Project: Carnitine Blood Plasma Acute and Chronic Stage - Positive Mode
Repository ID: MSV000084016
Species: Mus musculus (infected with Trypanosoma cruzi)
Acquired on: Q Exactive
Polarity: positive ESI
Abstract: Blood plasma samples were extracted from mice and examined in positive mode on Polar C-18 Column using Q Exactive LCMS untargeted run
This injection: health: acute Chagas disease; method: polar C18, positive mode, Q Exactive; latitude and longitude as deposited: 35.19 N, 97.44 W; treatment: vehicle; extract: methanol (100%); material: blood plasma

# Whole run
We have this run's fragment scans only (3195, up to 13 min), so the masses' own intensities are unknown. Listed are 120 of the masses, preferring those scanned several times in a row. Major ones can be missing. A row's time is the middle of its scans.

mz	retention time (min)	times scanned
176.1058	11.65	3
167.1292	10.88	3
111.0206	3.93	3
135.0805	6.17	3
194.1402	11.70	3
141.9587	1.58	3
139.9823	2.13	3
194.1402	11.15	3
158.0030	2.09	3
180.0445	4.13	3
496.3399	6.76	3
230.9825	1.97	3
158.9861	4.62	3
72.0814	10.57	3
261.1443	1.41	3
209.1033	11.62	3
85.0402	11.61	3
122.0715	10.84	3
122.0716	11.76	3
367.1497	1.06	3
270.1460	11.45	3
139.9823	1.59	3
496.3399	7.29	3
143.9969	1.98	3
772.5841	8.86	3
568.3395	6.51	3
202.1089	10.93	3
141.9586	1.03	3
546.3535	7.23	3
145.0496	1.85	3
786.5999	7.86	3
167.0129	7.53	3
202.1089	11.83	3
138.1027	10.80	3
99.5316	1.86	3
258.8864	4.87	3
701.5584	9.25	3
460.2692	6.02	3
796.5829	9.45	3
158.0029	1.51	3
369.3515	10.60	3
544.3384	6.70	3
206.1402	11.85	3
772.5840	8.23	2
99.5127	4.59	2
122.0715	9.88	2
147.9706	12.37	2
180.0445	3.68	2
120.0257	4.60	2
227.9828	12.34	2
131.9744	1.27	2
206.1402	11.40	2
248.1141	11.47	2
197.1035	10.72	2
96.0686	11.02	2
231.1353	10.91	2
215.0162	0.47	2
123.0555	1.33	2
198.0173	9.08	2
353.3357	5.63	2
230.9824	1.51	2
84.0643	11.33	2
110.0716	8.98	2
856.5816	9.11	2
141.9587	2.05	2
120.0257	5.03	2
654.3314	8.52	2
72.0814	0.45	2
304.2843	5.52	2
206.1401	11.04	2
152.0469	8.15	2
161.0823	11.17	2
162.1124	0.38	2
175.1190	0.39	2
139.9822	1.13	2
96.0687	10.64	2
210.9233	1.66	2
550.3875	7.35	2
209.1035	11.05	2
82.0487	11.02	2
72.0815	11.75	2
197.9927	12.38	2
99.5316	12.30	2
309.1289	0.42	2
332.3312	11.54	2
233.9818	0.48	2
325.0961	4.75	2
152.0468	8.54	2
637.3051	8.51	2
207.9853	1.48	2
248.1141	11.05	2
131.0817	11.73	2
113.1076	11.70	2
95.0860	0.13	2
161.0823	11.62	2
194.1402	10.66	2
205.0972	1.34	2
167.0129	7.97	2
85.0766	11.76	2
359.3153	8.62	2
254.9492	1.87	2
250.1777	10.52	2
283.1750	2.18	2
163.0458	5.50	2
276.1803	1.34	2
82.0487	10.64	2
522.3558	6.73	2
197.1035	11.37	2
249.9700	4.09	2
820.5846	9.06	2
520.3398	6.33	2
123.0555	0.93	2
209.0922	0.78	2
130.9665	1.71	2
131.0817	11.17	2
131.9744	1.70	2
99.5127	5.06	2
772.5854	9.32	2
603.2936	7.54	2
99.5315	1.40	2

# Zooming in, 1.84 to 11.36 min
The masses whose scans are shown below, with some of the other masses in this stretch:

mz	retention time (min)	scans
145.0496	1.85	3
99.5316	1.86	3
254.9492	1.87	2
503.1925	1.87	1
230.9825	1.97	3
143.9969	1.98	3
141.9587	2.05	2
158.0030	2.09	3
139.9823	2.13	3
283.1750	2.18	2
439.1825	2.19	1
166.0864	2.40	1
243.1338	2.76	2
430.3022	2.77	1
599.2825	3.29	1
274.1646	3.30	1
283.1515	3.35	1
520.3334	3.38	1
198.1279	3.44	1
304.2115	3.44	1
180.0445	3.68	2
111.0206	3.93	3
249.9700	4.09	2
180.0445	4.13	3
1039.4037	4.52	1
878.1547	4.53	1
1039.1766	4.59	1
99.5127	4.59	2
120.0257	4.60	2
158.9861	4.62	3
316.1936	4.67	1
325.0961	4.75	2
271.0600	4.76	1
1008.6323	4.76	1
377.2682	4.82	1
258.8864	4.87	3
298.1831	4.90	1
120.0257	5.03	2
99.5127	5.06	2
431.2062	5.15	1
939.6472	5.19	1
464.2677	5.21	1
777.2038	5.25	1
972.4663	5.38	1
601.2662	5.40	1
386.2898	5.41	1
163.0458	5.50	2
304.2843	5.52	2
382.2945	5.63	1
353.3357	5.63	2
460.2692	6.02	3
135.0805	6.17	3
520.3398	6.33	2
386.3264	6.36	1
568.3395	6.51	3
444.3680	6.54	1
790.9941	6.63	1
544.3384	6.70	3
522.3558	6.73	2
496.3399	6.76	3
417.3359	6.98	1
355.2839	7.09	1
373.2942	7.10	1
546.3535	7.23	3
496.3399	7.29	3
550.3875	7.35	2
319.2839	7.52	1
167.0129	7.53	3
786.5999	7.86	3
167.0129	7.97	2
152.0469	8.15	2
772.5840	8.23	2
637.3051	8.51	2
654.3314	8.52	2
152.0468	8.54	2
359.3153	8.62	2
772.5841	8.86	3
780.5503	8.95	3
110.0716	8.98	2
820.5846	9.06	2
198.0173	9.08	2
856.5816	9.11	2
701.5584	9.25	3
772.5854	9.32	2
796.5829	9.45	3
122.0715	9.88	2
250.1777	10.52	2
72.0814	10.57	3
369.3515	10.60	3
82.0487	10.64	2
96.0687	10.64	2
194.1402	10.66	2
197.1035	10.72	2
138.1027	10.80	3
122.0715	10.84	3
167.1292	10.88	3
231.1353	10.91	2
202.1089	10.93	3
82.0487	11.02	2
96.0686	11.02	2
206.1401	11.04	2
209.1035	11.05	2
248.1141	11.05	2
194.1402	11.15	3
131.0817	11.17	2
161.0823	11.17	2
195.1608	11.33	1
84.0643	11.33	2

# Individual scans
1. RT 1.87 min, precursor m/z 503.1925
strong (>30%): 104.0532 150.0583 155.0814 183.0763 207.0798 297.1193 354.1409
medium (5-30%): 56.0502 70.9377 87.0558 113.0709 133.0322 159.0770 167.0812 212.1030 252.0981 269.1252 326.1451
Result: By mass alone: 159.0770 C6H11N2O3+, 113.0709 C5H9N2O+, 87.0558 C3H7N2O+, 56.0502 C3H6N+. No confident formula. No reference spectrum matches.

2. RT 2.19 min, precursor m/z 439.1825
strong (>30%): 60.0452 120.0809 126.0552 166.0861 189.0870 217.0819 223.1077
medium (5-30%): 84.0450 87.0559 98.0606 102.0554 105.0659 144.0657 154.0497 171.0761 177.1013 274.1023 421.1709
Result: C19H27N4O8+; most likely C19H26N4O8 as [M+H]+. No structure assigned. Likely class: Polypeptides.
Possible structures for C19H26N4O8 [M+H]+ (probability):
- 0.19 NC(CO)C(=O)NC(CCC(=O)O)C(=O)NC(Cc1ccccc1)C(=O)NCC(=O)O (in silico)
- 0.81 not listed
Peak assignments:
- 60.0452 = C2H6NO+
- 84.0450 = C4H6NO+
- 87.0559 = C3H7N2O+
- 98.0606 = C5H8NO+
- 102.0554 = C4H8NO2+
- 105.0659 = C3H9N2O2+
- 120.0809 = C8H10N+
- 126.0552 = C6H8NO2+
- 144.0657 = C6H10NO3+
- 154.0497 = C7H8NO3+
- 166.0861 = C9H12NO2+
- 171.0761 = C7H11N2O3+
- 189.0870 = C7H13N2O4+
- 217.0819 = C8H13N2O5+
- 223.1077 = C11H15N2O3+
- 421.1709 = C19H25N4O7+

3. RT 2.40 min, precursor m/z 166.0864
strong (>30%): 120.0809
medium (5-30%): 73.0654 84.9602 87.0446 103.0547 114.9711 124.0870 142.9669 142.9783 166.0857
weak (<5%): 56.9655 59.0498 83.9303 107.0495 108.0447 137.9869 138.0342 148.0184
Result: The ion is C9H12NO2+.
Possible structures (probability):
- 0.22 Cinnamic acid, O=C(O)C=Cc1ccccc1 as [M+NH4]+
- 0.08 Phenylalanine, NC(Cc1ccccc1)C(=O)O as [M+H]+
- 0.70 not listed
Peak assignments:
- 59.0498 = C3H7O+
- 73.0654 = C4H9O+
- 87.0446 = C4H7O2+
- 103.0547 = C8H7+
- 107.0495 = C7H7O+
- 108.0447 = C6H6NO+
- 120.0809 = C8H10N+
- 166.0857 = C9H12NO2+ (precursor)

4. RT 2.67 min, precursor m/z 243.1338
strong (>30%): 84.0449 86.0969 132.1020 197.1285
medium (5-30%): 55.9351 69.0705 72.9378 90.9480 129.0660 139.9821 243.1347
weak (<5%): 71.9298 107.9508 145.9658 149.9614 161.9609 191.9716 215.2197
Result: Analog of Pyroglutamylvaline (CC(C)C(NC(=O)C1CCC(=O)N1)C(=O)O); mass difference +14.0157, +CH2. So [M+H]+ of C11H18N2O4. The scaffold is a hypothesis.
Peak assignments:
- 69.0705 = C5H9+
- 84.0449 = C4H6NO+
- 86.0969 = C5H12N+
- 129.0660 = C5H9N2O2+
- 132.1020 = C6H14NO2+
- 197.1285 = C10H17N2O2+
- 243.1347 = C11H19N2O4+ (precursor)

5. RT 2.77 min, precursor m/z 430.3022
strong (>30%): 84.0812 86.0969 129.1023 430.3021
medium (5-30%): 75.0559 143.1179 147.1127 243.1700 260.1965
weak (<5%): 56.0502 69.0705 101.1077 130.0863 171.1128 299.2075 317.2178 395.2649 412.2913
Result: C20H40N5O5+; most likely C20H39N5O5 as [M+H]+. No structure assigned.
Peak assignments:
- 75.0559 = C2H7N2O+
- 84.0812 = C5H10N+
- 86.0969 = C5H12N+
- 129.1023 = C6H13N2O+
- 143.1179 = C7H15N2O+
- 147.1127 = C6H15N2O2+
- 260.1965 = C12H26N3O3+
- 430.3021 = C20H40N5O5+ (precursor)

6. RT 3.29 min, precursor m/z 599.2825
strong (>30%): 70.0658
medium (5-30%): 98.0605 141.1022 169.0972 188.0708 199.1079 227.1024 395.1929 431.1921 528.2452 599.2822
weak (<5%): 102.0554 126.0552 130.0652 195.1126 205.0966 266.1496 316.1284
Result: C29H39N6O8+; most likely C29H38N6O8 as [M+H]+. No structure assigned. Likely class: Polypeptides.
Possible structures for C29H38N6O8 [M+H]+ (probability):
- 0.22 CC(N)C(=O)N1CCCC1C(=O)N1CCCC1C(=O)NC(CCC(=O)O)C(=O)NC(Cc1c[nH]c2ccccc12)C(=O)O (in silico)
- 0.78 not listed
Peak assignments:
- 70.0658 = C4H8N+
- 98.0605 = C5H8NO+
- 141.1022 = C7H13N2O+
- 169.0972 = C8H13N2O2+
- 188.0708 = C11H10NO2+
- 199.1079 = C9H15N2O3+
- 227.1024 = C10H15N2O4+
- 395.1929 = C18H27N4O6+
- 431.1921 = C21H27N4O6+
- 528.2452 = C26H34N5O7+
- 599.2822 = C29H39N6O8+ (precursor)

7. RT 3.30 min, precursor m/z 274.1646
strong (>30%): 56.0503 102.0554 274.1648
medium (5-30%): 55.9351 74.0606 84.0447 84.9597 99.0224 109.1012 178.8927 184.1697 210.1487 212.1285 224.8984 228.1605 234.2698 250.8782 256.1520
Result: C13H24NO5+; most likely C13H23NO5 as [M+H]+. No structure assigned. Likely class: Carboxylic acids and derivatives.
Peak assignments:
- 56.0503 = C3H6N+
- 74.0606 = C3H8NO+
- 84.0447 = C4H6NO+
- 102.0554 = C4H8NO2+
- 109.1012 = C8H13+
- 184.1697 = C11H22NO+
- 210.1487 = C12H20NO2+
- 212.1285 = C11H18NO3+
- 228.1605 = C12H22NO3+
- 274.1648 = C13H24NO5+ (precursor)

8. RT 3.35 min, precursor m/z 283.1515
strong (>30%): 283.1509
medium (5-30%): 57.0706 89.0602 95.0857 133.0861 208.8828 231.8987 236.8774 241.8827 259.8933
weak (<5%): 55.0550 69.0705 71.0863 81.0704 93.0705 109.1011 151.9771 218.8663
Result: Tentative composition C13H24NaO5+. The call may need more than this one scan.
Peak assignments:
- 55.0550 = C4H7+
- 57.0706 = C4H9+
- 69.0705 = C5H9+
- 71.0863 = C5H11+
- 81.0704 = C6H9+
- 89.0602 = C4H9O2+
- 93.0705 = C7H9+
- 95.0857 = C7H11+
- 109.1011 = C8H13+
- 133.0861 = C6H13O3+
- 283.1509 = C13H24NaO5+ (precursor)

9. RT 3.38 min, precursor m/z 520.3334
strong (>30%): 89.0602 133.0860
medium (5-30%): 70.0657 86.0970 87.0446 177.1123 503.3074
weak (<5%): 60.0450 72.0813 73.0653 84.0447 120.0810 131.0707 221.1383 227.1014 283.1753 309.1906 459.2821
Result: The ion is C22H50NO12+. Likely class: Organooxygen compounds.
Peak assignments:
- 87.0446 = C4H7O2+
- 89.0602 = C4H9O2+
- 133.0860 = C6H13O3+
- 177.1123 = C8H17O4+
- 503.3074 = C22H47O12+

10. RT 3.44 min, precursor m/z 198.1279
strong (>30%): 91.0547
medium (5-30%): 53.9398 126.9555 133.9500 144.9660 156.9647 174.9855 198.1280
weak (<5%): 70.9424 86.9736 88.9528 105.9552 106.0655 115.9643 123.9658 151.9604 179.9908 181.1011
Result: The ion is C14H16N+. Likely class: Benzene and substituted derivatives.
Peak assignments:
- 91.0547 = C7H7+
- 181.1011 = C14H13+
- 198.1280 = C14H16N+ (precursor)

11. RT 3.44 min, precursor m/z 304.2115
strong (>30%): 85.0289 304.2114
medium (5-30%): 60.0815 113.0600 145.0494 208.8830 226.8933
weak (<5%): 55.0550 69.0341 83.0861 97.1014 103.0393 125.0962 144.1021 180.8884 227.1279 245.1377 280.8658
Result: acylcarnitine; CAR 8:0;O; C15H29NO5; [M+H]+.
Peak assignments:
- 55.0550 = C4H7+
- 60.0815 = C3H10N+
- 85.0289 = C4H5O2+
- 113.0600 = C6H9O2+
- 145.0494 = C6H9O4+
- 304.2114 = C15H30NO5+ (precursor)

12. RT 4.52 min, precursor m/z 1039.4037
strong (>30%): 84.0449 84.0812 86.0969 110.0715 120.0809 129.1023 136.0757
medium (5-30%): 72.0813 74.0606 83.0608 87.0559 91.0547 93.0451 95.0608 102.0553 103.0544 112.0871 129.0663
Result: By mass alone: 129.0663 C5H9N2O2+, 120.0809 C8H10N+, 112.0871 C5H10N3+, 110.0715 C5H8N3+, 103.0544 C8H7+, 102.0553 C4H8NO2+, 95.0608 C5H7N2+, 93.0451 C5H5N2+, 91.0547 C7H7+, 87.0559 C3H7N2O+, 86.0969 C5H12N+, 84.0812 C5H10N+, 84.0449 C4H6NO+, 83.0608 C4H7N2+, 74.0606 C3H8NO+, 72.0813 C4H10N+. Possible markers: 120.0809 (phenylalanine immonium), 110.0715 (histidine immonium), 86.0969 (leucine or isoleucine immonium). No confident formula. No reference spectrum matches.

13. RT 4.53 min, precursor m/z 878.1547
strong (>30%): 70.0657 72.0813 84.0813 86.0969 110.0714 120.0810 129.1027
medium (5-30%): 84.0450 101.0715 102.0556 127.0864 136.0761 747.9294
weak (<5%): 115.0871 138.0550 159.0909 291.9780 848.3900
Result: By mass alone: 136.0761 C8H10NO+, 129.1027 C6H13N2O+, 120.0810 C8H10N+, 110.0714 C5H8N3+, 102.0556 C4H8NO2+, 101.0715 C4H9N2O+, 86.0969 C5H12N+, 84.0813 C5H10N+, 84.0450 C4H6NO+, 72.0813 C4H10N+, 70.0657 C4H8N+. Possible markers: 136.0761 (tyrosine immonium), 120.0810 (phenylalanine immonium), 110.0714 (histidine immonium). No confident formula. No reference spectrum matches.

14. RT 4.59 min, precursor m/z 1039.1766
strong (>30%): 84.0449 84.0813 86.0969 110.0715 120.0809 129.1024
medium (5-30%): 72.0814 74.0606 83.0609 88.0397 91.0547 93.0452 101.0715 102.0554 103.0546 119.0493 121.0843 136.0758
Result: By mass alone: 120.0809 C8H10N+, 110.0715 C5H8N3+, 103.0546 C8H7+, 102.0554 C4H8NO2+, 101.0715 C4H9N2O+, 93.0452 C5H5N2+, 91.0547 C7H7+, 88.0397 C3H6NO2+, 86.0969 C5H12N+, 84.0813 C5H10N+, 84.0449 C4H6NO+, 83.0609 C4H7N2+, 74.0606 C3H8NO+, 72.0814 C4H10N+. Possible markers: 120.0809 (phenylalanine immonium), 110.0715 (histidine immonium), 91.0547 (benzyl or tropylium). No confident formula. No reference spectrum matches.

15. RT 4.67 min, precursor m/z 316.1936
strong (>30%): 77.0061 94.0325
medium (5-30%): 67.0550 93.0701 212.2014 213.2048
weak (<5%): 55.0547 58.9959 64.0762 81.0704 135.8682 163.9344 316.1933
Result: The ion is C16H30NO3S+.
Peak assignments:
- 58.9959 = C2H3S+
- 67.0550 = C5H7+
- 77.0061 = C2H5OS+
- 81.0704 = C6H9+
- 93.0701 = C7H9+
- 94.0325 = C2H8NOS+
- 212.2014 = C13H26NO+
- 316.1933 = C16H30NO3S+ (precursor)

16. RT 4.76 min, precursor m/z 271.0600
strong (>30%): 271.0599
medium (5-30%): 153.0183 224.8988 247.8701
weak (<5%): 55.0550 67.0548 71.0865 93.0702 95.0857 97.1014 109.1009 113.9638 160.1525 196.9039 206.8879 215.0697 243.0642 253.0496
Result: The ion is C15H11O5+.

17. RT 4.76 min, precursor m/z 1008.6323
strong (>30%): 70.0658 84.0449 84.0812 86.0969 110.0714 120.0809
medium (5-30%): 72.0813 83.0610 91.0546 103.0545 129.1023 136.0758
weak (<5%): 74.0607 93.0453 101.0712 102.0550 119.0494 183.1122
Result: By mass alone: 120.0809 C8H10N+, 110.0714 C5H8N3+, 103.0545 C8H7+, 91.0546 C7H7+, 86.0969 C5H12N+, 84.0812 C5H10N+, 84.0449 C4H6NO+, 83.0610 C4H7N2+, 72.0813 C4H10N+, 70.0658 C4H8N+. Possible markers: 120.0809 (phenylalanine immonium), 110.0714 (histidine immonium), 91.0546 (benzyl or tropylium). No confident formula. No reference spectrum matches.

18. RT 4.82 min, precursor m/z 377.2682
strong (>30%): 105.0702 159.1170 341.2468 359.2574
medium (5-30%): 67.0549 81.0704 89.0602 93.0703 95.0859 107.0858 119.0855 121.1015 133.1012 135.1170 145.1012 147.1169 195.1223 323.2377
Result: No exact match. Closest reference: cholic acid, CC(CCC(=O)O)C1CCC2C3C(O)CC4CC(O)CCC4(C)C3CC(O)C12C ([M+H-H2O]+ 391.2843), shifted by -14.0157 (-CH2). Ion formula C23H37O4+. The scaffold is a hypothesis.
Peak assignments:
- 67.0549 = C5H7+
- 81.0704 = C6H9+
- 93.0703 = C7H9+
- 95.0859 = C7H11+
- 105.0702 = C8H9+
- 107.0858 = C8H11+
- 119.0855 = C9H11+
- 121.1015 = C9H13+
- 133.1012 = C10H13+
- 135.1170 = C10H15+
- 145.1012 = C11H13+
- 147.1169 = C11H15+
- 159.1170 = C12H15+
- 323.2377 = C23H31O+
- 341.2468 = C23H33O2+
- 359.2574 = C23H35O3+

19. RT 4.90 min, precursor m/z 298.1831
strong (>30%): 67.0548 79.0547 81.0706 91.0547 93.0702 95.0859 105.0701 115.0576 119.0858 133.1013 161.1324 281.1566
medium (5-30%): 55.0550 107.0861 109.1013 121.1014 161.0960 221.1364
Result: Level 4: C16H28NO2S+.
Peak assignments:
- 55.0550 = C4H7+
- 67.0548 = C5H7+
- 79.0547 = C6H7+
- 81.0706 = C6H9+
- 91.0547 = C7H7+
- 93.0702 = C7H9+
- 95.0859 = C7H11+
- 105.0701 = C8H9+
- 107.0861 = C8H11+
- 109.1013 = C8H13+
- 115.0576 = C6H11S+
- 119.0858 = C9H11+
- 121.1014 = C9H13+
- 133.1013 = C10H13+
- 161.0960 = C11H13O+
- 161.1324 = C12H17+
- 281.1566 = C16H25O2S+

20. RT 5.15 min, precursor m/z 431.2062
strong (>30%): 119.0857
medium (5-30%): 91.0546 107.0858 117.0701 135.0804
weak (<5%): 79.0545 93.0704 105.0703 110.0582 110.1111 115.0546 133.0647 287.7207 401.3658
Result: Tentative composition C24H31O7+.
Peak assignments:
- 91.0546 = C7H7+
- 107.0858 = C8H11+
- 117.0701 = C9H9+
- 119.0857 = C9H11+
- 135.0804 = C9H11O+

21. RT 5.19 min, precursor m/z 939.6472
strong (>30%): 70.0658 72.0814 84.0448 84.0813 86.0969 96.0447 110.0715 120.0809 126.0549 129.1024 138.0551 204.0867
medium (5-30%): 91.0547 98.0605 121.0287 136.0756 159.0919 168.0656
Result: By mass alone: 159.0919 C10H11N2+, 120.0809 C8H10N+, 110.0715 C5H8N3+, 98.0605 C5H8NO+, 96.0447 C5H6NO+, 91.0547 C7H7+, 86.0969 C5H12N+, 84.0813 C5H10N+, 84.0448 C4H6NO+, 72.0814 C4H10N+, 70.0658 C4H8N+. Possible markers: 159.0919 (tryptophan immonium), 120.0809 (phenylalanine immonium), 110.0715 (histidine immonium). No confident formula. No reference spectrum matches.

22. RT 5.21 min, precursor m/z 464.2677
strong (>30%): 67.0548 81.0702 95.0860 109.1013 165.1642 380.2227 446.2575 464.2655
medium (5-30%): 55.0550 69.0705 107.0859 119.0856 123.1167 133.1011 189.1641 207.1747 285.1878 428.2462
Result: Neutral losses: H2O to 446.2575, 2 H2O to 428.2462. By mass alone: 165.1642 C12H21+, 133.1011 C10H13+, 123.1167 C9H15+, 119.0856 C9H11+, 109.1013 C8H13+, 107.0859 C8H11+, 95.0860 C7H11+, 81.0702 C6H9+, 69.0705 C5H9+, 67.0548 C5H7+, 55.0550 C4H7+. Tentative formulas, best first: C22H42NO7S+, score 0.45. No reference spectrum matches.

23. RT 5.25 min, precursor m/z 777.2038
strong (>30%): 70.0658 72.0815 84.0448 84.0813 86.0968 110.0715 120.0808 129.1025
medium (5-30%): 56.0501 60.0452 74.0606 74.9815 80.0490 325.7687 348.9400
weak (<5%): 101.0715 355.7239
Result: By mass alone: 129.1025 C6H13N2O+, 120.0808 C8H10N+, 110.0715 C5H8N3+, 86.0968 C5H12N+, 84.0813 C5H10N+, 84.0448 C4H6NO+, 80.0490 C5H6N+, 74.0606 C3H8NO+, 72.0815 C4H10N+, 70.0658 C4H8N+, 60.0452 C2H6NO+, 56.0501 C3H6N+. Possible markers: 120.0808 (phenylalanine immonium), 110.0715 (histidine immonium), 86.0968 (leucine or isoleucine immonium). No confident formula. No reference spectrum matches.

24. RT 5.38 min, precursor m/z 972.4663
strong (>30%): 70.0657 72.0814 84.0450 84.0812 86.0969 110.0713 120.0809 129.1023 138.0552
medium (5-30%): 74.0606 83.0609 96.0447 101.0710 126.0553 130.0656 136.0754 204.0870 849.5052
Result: By mass alone: 130.0656 C9H8N+, 126.0553 C6H8NO2+, 120.0809 C8H10N+, 110.0713 C5H8N3+, 101.0710 C4H9N2O+, 96.0447 C5H6NO+, 86.0969 C5H12N+, 84.0812 C5H10N+, 84.0450 C4H6NO+, 83.0609 C4H7N2+, 74.0606 C3H8NO+, 72.0814 C4H10N+, 70.0657 C4H8N+. Possible markers: 120.0809 (phenylalanine immonium), 110.0713 (histidine immonium), 86.0969 (leucine or isoleucine immonium). No confident formula. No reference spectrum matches.

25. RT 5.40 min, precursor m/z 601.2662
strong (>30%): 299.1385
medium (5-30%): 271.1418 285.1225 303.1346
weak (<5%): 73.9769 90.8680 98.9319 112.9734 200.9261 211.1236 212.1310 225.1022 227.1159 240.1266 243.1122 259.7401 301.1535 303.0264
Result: The ion is C33H37N4O7+. Likely class: Tetrapyrroles and derivatives.
Peak assignments:
- 225.1022 = C14H13N2O+
- 271.1418 = C11H19N4O4+
- 299.1385 = C17H19N2O3+
- 303.1346 = C16H19N2O4+

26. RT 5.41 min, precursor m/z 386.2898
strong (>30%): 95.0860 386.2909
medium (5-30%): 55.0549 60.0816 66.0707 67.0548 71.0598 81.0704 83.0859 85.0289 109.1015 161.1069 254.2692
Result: The ion is C21H40NO5+.
Peak assignments:
- 55.0549 = C4H7+
- 60.0816 = C3H10N+
- 67.0548 = C5H7+
- 81.0704 = C6H9+
- 83.0859 = C6H11+
- 85.0289 = C4H5O2+
- 95.0860 = C7H11+
- 109.1015 = C8H13+
- 386.2909 = C21H40NO5+ (precursor)

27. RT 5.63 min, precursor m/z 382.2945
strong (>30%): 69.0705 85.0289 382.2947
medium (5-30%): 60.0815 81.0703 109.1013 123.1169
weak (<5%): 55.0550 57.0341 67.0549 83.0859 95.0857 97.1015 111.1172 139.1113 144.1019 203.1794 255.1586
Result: Lipid: CAR 15:2 (C22H39NO4, [M+H]+).
Peak assignments:
- 60.0815 = C3H10N+
- 69.0705 = C5H9+
- 81.0703 = C6H9+
- 83.0859 = C6H11+
- 85.0289 = C4H5O2+
- 109.1013 = C8H13+
- 123.1169 = C9H15+
- 382.2947 = C22H40NO4+ (precursor)

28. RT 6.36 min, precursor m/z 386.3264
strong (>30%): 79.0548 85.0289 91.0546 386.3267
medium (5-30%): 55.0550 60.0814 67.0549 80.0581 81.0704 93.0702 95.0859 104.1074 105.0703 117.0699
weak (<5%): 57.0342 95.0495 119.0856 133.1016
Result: Tentative composition C22H44NO4+. Likely class: Fatty Acyls.
Peak assignments:
- 55.0550 = C4H7+
- 57.0342 = C3H5O+
- 60.0814 = C3H10N+
- 67.0549 = C5H7+
- 79.0548 = C6H7+
- 81.0704 = C6H9+
- 85.0289 = C4H5O2+
- 91.0546 = C7H7+
- 93.0702 = C7H9+
- 95.0495 = C6H7O+
- 95.0859 = C7H11+
- 104.1074 = C5H14NO+
- 105.0703 = C8H9+
- 117.0699 = C9H9+
- 119.0856 = C9H11+
- 133.1016 = C10H13+
- 386.3267 = C22H44NO4+ (precursor)

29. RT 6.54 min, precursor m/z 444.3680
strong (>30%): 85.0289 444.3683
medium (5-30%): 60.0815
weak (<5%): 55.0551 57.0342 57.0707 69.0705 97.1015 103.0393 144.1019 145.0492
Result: CAR 18:0;O, C25H49NO5, [M+H]+; acylcarnitine by its class-specific fragments.
Peak assignments:
- 60.0815 = C3H10N+
- 85.0289 = C4H5O2+
- 444.3683 = C25H50NO5+ (precursor)

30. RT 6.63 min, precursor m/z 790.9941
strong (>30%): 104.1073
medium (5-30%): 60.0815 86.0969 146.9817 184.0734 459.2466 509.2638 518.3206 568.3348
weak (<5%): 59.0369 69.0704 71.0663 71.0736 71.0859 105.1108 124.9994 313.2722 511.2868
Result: By mass alone: 104.1073 C5H14NO+, 86.0969 C5H12N+, 60.0815 C3H10N+. Possible markers: 104.1073 (choline). No confident formula. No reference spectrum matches.

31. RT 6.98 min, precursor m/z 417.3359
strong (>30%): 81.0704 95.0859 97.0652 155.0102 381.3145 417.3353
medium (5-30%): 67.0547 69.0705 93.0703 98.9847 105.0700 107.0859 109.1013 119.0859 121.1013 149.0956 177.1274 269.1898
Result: The ion is C27H45O3+. Likely class: Steroids and steroid derivatives.
Peak assignments:
- 67.0547 = C5H7+
- 69.0705 = C5H9+
- 81.0704 = C6H9+
- 93.0703 = C7H9+
- 95.0859 = C7H11+
- 97.0652 = C6H9O+
- 105.0700 = C8H9+
- 107.0859 = C8H11+
- 109.1013 = C8H13+
- 119.0859 = C9H11+
- 121.1013 = C9H13+
- 149.0956 = C10H13O+
- 177.1274 = C12H17O+
- 381.3145 = C27H41O+
- 417.3353 = C27H45O3+ (precursor)

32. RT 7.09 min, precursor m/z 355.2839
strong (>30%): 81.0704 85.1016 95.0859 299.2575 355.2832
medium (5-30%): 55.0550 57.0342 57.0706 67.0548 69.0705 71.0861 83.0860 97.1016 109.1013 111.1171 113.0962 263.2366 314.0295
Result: The ion is C21H39O4+.
Peak assignments:
- 55.0550 = C4H7+
- 57.0342 = C3H5O+
- 57.0706 = C4H9+
- 67.0548 = C5H7+
- 69.0705 = C5H9+
- 71.0861 = C5H11+
- 81.0704 = C6H9+
- 83.0860 = C6H11+
- 85.1016 = C6H13+
- 95.0859 = C7H11+
- 97.1016 = C7H13+
- 109.1013 = C8H13+
- 111.1171 = C8H15+
- 113.0962 = C7H13O+
- 263.2366 = C18H31O+
- 299.2575 = C18H35O3+
- 355.2832 = C21H39O4+ (precursor)

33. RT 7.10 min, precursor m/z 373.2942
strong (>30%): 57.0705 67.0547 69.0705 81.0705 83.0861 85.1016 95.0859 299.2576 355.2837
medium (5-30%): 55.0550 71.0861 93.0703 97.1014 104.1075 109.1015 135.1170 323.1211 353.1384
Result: Probably MG 18:1;O, C21H40O5, as [M+H]+.
Peak assignments:
- 55.0550 = C4H7+
- 57.0705 = C4H9+
- 67.0547 = C5H7+
- 69.0705 = C5H9+
- 71.0861 = C5H11+
- 81.0705 = C6H9+
- 83.0861 = C6H11+
- 85.1016 = C6H13+
- 93.0703 = C7H9+
- 95.0859 = C7H11+
- 97.1014 = C7H13+
- 109.1015 = C8H13+
- 135.1170 = C10H15+
- 299.2576 = C18H35O3+
- 355.2837 = C21H39O4+

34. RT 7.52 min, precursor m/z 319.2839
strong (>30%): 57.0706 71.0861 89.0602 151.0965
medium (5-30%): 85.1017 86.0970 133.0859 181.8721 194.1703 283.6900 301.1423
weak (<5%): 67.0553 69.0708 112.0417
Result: Putatively Triethylene Glycol Monododecyl Ether (C18H38O4, [M+H]+): CCCCCCCCCCCCOCCOCCOCCO Chain isomers are possible.
Peak assignments:
- 57.0706 = C4H9+
- 71.0861 = C5H11+
- 85.1017 = C6H13+
- 151.0965 = C6H15O4+

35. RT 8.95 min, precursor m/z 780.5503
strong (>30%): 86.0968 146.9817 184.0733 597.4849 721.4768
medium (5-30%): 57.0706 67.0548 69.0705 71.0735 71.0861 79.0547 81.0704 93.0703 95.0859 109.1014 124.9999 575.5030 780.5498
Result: [M+Na]+ of PC 34:2, C42H80NO8P. This ion alone may not settle the call.
Peak assignments:
- 57.0706 = C4H9+
- 67.0548 = C5H7+
- 69.0705 = C5H9+
- 71.0861 = C5H11+
- 79.0547 = C6H7+
- 81.0704 = C6H9+
- 86.0968 = C5H12N+
- 93.0703 = C7H9+
- 95.0859 = C7H11+
- 109.1014 = C8H13+
- 146.9817 = C2H5NaO4P+
- 721.4768 = C39H71NaO8P+
- 780.5498 = C42H80NNaO8P+ (precursor)

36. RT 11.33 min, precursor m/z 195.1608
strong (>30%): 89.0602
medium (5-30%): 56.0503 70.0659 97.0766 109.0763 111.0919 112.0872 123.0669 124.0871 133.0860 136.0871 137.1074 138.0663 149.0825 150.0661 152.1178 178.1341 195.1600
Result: Tentative composition C10H19N4+. This scan alone may not settle the call.

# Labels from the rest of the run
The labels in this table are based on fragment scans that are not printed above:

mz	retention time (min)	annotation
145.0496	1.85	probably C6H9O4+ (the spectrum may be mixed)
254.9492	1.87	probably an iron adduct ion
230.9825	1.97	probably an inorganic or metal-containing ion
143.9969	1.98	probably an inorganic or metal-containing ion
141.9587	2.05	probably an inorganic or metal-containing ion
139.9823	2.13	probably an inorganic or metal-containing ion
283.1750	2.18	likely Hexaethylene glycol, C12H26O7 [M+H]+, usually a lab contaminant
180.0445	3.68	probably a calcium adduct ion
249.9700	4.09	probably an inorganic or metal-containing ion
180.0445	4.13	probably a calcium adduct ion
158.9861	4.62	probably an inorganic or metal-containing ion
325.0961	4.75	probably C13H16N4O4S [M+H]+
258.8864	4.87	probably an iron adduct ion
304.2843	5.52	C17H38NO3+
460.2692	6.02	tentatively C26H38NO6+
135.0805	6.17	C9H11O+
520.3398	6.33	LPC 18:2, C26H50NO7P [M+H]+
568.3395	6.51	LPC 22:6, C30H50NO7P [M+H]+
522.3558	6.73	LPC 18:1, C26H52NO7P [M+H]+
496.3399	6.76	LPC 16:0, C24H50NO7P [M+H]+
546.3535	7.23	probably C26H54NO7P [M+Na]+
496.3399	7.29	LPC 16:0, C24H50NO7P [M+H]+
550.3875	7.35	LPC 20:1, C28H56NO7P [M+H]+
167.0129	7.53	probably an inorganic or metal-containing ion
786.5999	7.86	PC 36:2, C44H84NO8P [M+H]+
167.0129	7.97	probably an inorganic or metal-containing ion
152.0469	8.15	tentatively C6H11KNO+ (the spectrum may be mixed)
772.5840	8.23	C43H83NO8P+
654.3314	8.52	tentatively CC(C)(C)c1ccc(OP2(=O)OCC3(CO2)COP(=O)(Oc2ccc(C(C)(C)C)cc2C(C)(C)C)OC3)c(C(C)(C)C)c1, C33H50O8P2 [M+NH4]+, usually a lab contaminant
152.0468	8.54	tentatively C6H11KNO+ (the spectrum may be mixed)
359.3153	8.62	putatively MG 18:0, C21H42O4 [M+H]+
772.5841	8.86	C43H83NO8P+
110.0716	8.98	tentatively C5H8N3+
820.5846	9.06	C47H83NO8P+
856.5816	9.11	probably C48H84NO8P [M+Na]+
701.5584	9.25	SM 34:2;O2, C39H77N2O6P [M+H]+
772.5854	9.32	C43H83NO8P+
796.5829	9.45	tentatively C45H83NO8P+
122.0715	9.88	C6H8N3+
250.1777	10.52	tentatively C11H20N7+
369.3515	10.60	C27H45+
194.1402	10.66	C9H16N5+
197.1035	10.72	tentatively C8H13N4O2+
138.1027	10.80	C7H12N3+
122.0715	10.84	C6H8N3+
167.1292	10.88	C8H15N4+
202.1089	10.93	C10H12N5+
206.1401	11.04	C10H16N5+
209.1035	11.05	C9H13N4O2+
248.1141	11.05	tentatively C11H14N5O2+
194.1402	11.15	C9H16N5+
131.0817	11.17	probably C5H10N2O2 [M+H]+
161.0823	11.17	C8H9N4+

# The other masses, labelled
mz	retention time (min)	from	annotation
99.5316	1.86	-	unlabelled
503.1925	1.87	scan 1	unlabelled
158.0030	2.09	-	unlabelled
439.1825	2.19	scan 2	probably C19H26N4O8 [M+H]+
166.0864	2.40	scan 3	C9H12NO2+
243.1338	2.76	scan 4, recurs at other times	probably C11H18N2O4 [M+H]+ (perhaps background, or a peak's tail)
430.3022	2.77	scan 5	probably C20H39N5O5 [M+H]+
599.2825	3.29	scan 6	probably C29H38N6O8 [M+H]+
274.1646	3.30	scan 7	probably C13H23NO5 [M+H]+
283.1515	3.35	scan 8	tentatively C13H24NaO5+
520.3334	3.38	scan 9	C22H50NO12+
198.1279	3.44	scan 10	C14H16N+
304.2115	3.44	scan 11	CAR 8:0;O, C15H29NO5 [M+H]+
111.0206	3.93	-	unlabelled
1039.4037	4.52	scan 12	unlabelled
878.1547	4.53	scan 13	unlabelled
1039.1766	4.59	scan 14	unlabelled
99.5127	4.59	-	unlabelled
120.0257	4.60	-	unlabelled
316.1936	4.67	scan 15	C16H30NO3S+
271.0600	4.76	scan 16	probably C15H11O5+
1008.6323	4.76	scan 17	unlabelled
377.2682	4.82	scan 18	C23H37O4+
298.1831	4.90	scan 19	C16H28NO2S+
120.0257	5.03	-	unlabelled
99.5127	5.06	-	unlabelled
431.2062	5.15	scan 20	tentatively C24H31O7+
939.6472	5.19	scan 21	unlabelled
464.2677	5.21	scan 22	unlabelled
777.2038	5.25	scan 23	unlabelled
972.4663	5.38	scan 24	unlabelled
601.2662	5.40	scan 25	C33H37N4O7+
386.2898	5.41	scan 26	C21H40NO5+
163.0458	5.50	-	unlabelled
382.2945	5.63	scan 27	CAR 15:2, C22H39NO4 [M+H]+
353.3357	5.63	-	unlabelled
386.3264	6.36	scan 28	tentatively C22H44NO4+
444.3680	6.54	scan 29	CAR 18:0;O, C25H49NO5 [M+H]+
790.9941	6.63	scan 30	unlabelled
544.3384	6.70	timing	probably [M+Na]+ of the molecule that gives 522.3558 (LPC 18:1)
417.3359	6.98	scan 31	C27H45O3+
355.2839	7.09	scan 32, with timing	probably [M+H-H2O]+ of the molecule that gives 373.2942 (likely MG 18:1;O)
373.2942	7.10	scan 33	likely MG 18:1;O, C21H40O5 [M+H]+
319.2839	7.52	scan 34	putatively Triethylene Glycol Monododecyl Ether or an isomer, C18H38O4 [M+H]+, usually a lab contaminant
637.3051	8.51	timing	probably [M+H]+ of the molecule that gives 654.3314 (C33H50O8P2), usually a lab contaminant
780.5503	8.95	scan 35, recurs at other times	likely PC 34:2, C42H80NO8P [M+Na]+ (perhaps background, or a peak's tail)
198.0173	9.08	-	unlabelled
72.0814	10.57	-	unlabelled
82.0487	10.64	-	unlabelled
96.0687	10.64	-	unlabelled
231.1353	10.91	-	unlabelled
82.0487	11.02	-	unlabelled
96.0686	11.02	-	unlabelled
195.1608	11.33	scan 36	tentatively C10H19N4+
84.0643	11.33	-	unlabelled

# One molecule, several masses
- At 6.73 min, 2 masses probably come from one molecule, LPC 18:1 (C26H52NO7P): 522.3558 [M+H]+ and 544.3384 [M+Na]+.
- At 7.10 min, 2 masses probably come from one molecule, likely MG 18:1;O (C21H40O5): 373.2942 [M+H]+ and 355.2839 [M+H-H2O]+.
- At 8.52 min, 2 masses probably come from one molecule, tentatively CC(C)(C)c1ccc(OP2(=O)OCC3(CO2)COP(=O)(Oc2ccc(C(C)(C)C)cc2C(C)(C)C)OC3)c(C(C)(C)C)c1 (C33H50O8P2), usually a lab contaminant: 654.3314 [M+NH4]+ and 637.3051 [M+H]+.